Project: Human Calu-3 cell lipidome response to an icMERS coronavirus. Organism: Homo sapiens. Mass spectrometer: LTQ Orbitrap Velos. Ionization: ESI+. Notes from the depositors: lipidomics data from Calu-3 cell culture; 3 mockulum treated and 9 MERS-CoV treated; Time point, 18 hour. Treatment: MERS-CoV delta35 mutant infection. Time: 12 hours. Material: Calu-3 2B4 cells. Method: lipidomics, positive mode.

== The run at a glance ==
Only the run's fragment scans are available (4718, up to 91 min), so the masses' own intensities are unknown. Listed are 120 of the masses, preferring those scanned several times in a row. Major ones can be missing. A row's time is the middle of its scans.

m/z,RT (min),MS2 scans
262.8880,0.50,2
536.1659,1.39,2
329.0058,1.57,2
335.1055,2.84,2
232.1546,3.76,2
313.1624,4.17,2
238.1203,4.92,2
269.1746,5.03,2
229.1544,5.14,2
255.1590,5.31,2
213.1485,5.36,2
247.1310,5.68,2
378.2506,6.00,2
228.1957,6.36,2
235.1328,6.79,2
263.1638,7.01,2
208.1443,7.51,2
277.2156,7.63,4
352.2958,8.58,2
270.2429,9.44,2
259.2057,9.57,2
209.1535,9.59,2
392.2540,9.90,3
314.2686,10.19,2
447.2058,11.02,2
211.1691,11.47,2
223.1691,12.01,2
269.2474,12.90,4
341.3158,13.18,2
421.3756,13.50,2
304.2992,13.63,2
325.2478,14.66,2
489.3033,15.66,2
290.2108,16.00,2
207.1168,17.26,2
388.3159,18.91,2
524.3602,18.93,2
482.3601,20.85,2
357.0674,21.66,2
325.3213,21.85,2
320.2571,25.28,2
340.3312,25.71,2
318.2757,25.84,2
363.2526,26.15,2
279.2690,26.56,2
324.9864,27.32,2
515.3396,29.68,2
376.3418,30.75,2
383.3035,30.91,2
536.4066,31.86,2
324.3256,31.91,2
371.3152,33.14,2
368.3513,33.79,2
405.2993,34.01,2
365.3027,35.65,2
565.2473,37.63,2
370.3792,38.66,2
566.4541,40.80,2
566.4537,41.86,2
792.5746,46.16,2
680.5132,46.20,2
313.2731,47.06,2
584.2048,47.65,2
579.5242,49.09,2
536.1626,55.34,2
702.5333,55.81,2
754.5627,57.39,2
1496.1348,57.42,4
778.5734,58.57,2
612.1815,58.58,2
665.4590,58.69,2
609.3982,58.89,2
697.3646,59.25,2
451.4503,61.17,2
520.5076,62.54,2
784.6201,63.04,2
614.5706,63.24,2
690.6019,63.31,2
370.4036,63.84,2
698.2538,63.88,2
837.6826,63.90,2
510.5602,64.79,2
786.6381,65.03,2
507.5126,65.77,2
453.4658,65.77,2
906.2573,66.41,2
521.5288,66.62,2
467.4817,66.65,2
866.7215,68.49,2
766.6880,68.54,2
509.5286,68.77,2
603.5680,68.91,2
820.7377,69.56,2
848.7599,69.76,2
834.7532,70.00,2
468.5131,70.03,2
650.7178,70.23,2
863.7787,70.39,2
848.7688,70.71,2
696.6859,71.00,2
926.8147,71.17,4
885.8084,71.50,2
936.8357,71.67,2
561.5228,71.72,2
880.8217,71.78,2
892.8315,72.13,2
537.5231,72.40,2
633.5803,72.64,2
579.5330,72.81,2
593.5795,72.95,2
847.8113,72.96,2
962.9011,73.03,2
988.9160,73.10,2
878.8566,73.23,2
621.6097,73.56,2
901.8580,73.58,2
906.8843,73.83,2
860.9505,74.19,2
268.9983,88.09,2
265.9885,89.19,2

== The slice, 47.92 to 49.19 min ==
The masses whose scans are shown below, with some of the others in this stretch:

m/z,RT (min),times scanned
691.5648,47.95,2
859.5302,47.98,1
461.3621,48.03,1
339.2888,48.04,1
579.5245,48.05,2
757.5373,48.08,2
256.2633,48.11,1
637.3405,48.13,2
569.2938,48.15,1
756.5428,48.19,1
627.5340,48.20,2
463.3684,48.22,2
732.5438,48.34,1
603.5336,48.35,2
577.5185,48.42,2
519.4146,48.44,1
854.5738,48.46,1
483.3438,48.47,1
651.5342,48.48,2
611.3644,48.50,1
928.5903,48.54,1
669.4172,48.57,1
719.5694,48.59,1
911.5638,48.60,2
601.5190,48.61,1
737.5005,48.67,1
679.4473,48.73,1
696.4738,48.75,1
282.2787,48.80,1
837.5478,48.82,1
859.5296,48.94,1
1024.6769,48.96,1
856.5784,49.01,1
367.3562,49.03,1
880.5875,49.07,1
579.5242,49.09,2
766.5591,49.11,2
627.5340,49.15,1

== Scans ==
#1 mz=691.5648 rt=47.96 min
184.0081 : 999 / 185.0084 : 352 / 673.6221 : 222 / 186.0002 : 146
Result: Reads as inorganic or metal-containing ion. This scan alone may not settle the call.

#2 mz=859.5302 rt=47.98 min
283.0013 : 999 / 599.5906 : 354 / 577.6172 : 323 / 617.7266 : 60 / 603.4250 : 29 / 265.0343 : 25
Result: A weak lead: PI 34:1, C43H81O13P, [M+Na]+. This scan alone may not settle the call.

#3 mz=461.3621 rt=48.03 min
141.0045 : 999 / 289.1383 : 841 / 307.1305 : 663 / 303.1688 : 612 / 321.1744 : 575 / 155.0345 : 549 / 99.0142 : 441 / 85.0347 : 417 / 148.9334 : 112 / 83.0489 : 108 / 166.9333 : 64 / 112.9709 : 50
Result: Tentative composition C29H49O4+. Another ion of the same compound would help confirm this. Some main peaks are unassigned, so the spectrum may be mixed.

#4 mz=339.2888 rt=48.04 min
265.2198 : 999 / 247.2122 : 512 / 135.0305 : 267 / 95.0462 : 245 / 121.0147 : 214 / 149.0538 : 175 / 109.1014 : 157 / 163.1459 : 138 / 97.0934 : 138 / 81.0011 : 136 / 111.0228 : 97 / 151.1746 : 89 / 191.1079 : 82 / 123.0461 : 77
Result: Tentative composition C21H39O3+. Some main peaks are unassigned, so the spectrum may be mixed.

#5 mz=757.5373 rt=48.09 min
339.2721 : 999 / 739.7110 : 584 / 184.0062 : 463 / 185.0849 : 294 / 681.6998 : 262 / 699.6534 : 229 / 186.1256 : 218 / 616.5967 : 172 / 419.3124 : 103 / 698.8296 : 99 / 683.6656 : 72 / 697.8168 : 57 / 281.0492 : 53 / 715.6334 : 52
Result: Tentative composition C42H78O9P+. This scan alone may not settle the call. Some main peaks are unassigned, so the spectrum may be mixed.

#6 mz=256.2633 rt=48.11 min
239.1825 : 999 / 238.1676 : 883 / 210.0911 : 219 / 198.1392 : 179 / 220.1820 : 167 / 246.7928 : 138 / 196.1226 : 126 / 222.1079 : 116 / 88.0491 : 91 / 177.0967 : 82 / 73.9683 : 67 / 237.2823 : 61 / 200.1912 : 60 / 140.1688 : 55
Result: Tentative composition C16H34NO+. Some main peaks are unassigned, so the spectrum may be mixed.

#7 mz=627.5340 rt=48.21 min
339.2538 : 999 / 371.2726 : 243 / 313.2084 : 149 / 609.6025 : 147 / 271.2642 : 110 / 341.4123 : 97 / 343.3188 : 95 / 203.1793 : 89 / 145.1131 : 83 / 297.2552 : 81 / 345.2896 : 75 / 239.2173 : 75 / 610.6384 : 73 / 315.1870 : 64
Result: Ion C41H71O4+, likely [M+H-H2O]+ of C41H72O5; structure open. Class: Glycerolipids. This scan alone may not settle the call.
Peak formulas, by exact mass: 203.1793 C15H23+; 271.2642 C17H35O2+; 339.2538 C20H35O4+

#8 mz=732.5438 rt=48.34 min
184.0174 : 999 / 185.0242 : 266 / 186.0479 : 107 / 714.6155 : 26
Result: Tentative composition C40H77NO8P+. What was isolated is the M+2 isotope of that ion.

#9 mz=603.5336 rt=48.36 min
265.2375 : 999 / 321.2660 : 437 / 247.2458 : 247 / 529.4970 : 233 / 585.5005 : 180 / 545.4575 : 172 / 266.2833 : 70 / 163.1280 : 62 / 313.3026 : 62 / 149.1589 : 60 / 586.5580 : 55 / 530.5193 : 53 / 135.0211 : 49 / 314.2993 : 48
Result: Tentative composition C39H71O4+. Some main peaks are unassigned, so the spectrum may be mixed.

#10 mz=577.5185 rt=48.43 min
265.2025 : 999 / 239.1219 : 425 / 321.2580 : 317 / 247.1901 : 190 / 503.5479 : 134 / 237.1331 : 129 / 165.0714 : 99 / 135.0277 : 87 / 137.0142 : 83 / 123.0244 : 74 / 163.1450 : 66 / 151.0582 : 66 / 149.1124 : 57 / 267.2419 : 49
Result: Composition C37H69O4+; not identified further. This scan alone may not settle the call.

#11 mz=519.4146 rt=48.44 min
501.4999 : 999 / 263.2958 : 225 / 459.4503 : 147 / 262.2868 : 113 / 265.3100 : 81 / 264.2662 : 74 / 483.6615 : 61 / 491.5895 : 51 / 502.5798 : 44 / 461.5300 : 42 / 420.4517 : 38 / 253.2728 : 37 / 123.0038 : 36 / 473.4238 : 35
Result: Tentative composition C31H55N2O4+. This scan alone may not settle the call.

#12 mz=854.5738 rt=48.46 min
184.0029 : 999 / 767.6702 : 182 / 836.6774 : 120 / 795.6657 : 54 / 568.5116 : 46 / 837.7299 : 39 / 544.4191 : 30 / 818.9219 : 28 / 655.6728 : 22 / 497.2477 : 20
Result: Tentative composition C43H85NO13P+. This scan alone may not settle the call.

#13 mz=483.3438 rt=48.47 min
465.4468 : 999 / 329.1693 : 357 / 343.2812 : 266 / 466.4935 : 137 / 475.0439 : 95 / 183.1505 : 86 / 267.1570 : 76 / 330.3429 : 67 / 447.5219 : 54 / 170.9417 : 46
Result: Tentative composition C29H48NaO4+. Another ion of the same compound would help confirm this.

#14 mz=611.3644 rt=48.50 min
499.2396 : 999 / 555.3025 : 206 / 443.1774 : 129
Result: Tentative composition C40H52O3P+. Class: Benzene and substituted derivatives.
Peak formulas, by exact mass: 443.1774 C28H28O3P+; 499.2396 C32H36O3P+; 555.3025 C36H44O3P+ (loss of C4H8)
Possible structures for C40H51O3P [M+H]+ (probability): 0.10 CC(C)(C)c1ccc(OP(Oc2ccc(-c3ccccc3)cc2)Oc2ccc(C(C)(C)C)cc2C(C)(C)C)c(C(C)(C)C)c1 (in silico); 0.90 something else

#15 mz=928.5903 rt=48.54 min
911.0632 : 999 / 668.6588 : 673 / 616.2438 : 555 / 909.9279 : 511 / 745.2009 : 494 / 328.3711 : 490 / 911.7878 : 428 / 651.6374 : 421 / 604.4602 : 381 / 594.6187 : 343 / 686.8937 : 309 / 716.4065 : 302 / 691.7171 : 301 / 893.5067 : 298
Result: Tentative composition C49H87NO13P+. Some main peaks are unassigned, so the spectrum may be mixed.

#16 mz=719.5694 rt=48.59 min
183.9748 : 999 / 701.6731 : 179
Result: Tentative composition C39H80N2O7P+.

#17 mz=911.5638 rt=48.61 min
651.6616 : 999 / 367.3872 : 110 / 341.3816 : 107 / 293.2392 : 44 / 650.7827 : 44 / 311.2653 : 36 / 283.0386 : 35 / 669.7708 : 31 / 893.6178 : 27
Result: Composition C49H84O13P+; not identified further. This scan alone may not settle the call. Some main peaks are unassigned, so the spectrum may be mixed.

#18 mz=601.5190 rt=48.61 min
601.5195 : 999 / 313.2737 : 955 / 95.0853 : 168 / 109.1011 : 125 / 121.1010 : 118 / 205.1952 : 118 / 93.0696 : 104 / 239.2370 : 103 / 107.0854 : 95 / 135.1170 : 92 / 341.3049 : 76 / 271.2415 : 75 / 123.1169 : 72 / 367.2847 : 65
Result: Tentative composition C39H69O4+.
Peak formulas, by exact mass: 93.0696 C7H9+; 95.0853 C7H11+; 107.0854 C8H11+; 109.1011 C8H13+; 121.1010 C9H13+; 123.1169 C9H15+; 135.1170 C10H15+; 205.1952 C15H25+; 239.2370 C16H31O+; 271.2415 C20H31+; 313.2737 C19H37O3+; 341.3049 C21H41O3+; 367.2847 C22H39O4+; 601.5195 precursor

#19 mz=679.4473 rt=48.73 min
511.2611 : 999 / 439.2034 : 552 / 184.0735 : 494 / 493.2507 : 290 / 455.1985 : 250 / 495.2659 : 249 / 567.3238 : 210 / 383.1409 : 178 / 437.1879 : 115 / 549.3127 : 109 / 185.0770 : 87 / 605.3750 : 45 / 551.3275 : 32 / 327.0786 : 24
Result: Ranked ion formulas (unconfirmed): C42H64O5P+, score 0.43. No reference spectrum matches.

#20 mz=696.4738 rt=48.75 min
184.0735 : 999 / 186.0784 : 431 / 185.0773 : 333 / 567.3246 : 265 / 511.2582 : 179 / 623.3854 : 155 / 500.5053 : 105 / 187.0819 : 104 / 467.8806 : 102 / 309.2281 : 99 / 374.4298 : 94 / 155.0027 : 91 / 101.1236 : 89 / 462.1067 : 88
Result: Tentative composition C42H67NO5P+. This scan alone may not settle the call.
Peak formulas, by exact mass: 184.0735 C5H15NO4P+; 567.3246 C34H48O5P+; 623.3854 C38H56O5P+ (loss of C4H11N)

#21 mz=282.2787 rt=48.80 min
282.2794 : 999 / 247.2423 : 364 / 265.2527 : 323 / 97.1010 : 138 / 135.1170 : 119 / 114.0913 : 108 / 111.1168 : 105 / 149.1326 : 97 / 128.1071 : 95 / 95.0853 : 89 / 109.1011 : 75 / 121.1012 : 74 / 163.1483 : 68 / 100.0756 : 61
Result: A weak lead: FA 18:1 amide, C18H35NO, [M+H]+.
Peak formulas, by exact mass: 95.0853 C7H11+; 97.1010 C7H13+; 100.0756 C5H10NO+; 109.1011 C8H13+; 111.1168 C8H15+; 114.0913 C6H12NO+; 121.1012 C9H13+; 128.1071 C7H14NO+; 135.1170 C10H15+; 149.1326 C11H17+; 247.2423 C18H31+ (loss of H2O + NH3); 265.2527 C18H33O+ (loss of NH3); 282.2794 precursor

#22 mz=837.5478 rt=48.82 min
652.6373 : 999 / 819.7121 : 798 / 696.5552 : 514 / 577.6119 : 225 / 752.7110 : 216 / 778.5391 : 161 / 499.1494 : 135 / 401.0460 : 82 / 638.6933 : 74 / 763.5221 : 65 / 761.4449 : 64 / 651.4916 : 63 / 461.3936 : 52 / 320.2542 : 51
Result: Tentative composition C43H82O13P+. Another ion of the same compound would help confirm this. Some main peaks are unassigned, so the spectrum may be mixed.

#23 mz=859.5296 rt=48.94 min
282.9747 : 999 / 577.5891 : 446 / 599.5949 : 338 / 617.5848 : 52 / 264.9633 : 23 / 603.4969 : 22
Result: Tentative composition C43H81NaO13P+. This scan alone may not settle the call.

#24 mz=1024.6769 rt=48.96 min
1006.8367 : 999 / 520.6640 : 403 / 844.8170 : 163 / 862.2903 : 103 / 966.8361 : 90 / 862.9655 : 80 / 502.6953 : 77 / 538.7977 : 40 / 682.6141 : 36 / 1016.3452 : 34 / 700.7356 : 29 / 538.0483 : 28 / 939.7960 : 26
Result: Tentative composition C52H98NO18+. Some main peaks are unassigned, so the spectrum may be mixed.

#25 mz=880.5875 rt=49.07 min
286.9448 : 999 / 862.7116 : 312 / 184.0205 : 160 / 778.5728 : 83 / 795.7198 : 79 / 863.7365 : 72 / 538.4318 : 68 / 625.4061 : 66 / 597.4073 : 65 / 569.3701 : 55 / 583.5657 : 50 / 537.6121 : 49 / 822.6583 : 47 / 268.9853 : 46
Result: Tentative composition C45H87NO13P+. Another ion of the same compound would help confirm this.

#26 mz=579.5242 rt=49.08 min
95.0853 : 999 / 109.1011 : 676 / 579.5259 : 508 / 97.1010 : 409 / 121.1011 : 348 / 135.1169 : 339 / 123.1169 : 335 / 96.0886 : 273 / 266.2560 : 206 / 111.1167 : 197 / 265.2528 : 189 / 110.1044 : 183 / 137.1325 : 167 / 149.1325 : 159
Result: By mass alone: 149.1325 C11H17+, 137.1325 C10H17+, 135.1169 C10H15+, 123.1169 C9H15+, 121.1011 C9H13+, 111.1167 C8H15+, 109.1011 C8H13+, 97.1010 C7H13+, 95.0853 C7H11+. Ranked ion formulas (unconfirmed): C39H67N2O+, score 0.16. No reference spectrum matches.

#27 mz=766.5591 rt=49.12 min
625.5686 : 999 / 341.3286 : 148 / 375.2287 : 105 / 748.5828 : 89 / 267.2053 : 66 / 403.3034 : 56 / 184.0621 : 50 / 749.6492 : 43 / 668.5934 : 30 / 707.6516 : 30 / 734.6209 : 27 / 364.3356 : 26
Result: Tentative composition C40H81NO10P+.
Peak formulas, by exact mass: 375.2287 C19H36O5P+; 625.5686 C39H78O3P+

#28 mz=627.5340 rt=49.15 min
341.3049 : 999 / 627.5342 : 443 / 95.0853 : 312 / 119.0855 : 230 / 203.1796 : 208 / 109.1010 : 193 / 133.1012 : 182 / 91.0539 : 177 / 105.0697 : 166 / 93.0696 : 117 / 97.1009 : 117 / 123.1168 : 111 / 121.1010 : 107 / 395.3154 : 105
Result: Tentative composition C41H71O4+.
Peak formulas, by exact mass: 91.0539 C7H7+; 93.0696 C7H9+; 95.0853 C7H11+; 97.1009 C7H13+; 105.0697 C8H9+; 109.1010 C8H13+; 119.0855 C9H11+; 121.1010 C9H13+; 123.1168 C9H15+; 133.1012 C10H13+; 203.1796 C15H23+; 341.3049 C21H41O3+; 395.3154 C24H43O4+; 627.5342 precursor

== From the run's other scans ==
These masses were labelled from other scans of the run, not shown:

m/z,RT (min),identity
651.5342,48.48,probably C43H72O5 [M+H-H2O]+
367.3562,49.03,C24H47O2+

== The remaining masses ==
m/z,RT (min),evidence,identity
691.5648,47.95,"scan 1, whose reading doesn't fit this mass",not assigned
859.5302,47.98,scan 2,"tentatively PI 34:1, C43H81O13P [M+Na]+"
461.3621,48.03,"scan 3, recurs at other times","tentatively C29H49O4+ (the spectrum may be mixed) (perhaps background, or a peak's tail)"
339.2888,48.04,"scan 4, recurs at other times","tentatively C21H39O3+ (the spectrum may be mixed) (perhaps background, or a peak's tail)"
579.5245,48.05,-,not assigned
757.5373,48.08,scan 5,tentatively C42H78O9P+ (the spectrum may be mixed)
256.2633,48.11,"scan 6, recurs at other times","tentatively C16H34NO+ (the spectrum may be mixed) (perhaps background, or a peak's tail)"
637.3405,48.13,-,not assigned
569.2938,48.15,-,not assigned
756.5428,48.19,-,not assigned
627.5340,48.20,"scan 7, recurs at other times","probably C41H72O5 [M+H-H2O]+ (perhaps background, or a peak's tail)"
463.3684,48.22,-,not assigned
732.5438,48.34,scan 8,perhaps an isotope peak of C40H77NO8P+
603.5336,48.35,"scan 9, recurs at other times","tentatively C39H71O4+ (the spectrum may be mixed) (perhaps background, or a peak's tail)"
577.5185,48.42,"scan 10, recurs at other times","probably C37H69O4+ (perhaps background, or a peak's tail)"
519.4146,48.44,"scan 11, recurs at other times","tentatively C31H55N2O4+ (perhaps background, or a peak's tail)"
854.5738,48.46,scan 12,tentatively C43H85NO13P+
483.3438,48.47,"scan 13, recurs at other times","tentatively C29H48NaO4+ (perhaps background, or a peak's tail)"
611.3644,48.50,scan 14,tentatively C40H52O3P+
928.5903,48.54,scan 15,tentatively C49H87NO13P+ (the spectrum may be mixed)
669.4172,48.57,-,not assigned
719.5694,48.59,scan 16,tentatively C39H80N2O7P+
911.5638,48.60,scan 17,probably C49H84O13P+ (the spectrum may be mixed)
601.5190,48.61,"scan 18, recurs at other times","tentatively C39H69O4+ (perhaps background, or a peak's tail)"
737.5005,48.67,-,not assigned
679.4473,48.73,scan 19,not assigned
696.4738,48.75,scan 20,tentatively C42H67NO5P+
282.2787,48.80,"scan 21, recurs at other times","tentatively FA 18:1 amide, C18H35NO [M+H]+, usually a lab contaminant (perhaps background, or a peak's tail)"
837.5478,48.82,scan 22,tentatively C43H82O13P+ (the spectrum may be mixed)
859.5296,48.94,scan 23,tentatively C43H81NaO13P+
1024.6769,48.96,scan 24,tentatively C52H98NO18+ (the spectrum may be mixed)
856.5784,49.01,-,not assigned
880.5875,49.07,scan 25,tentatively C45H87NO13P+
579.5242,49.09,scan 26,not assigned
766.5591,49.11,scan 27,tentatively C40H81NO10P+
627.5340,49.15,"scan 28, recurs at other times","tentatively C41H71O4+ (perhaps background, or a peak's tail)"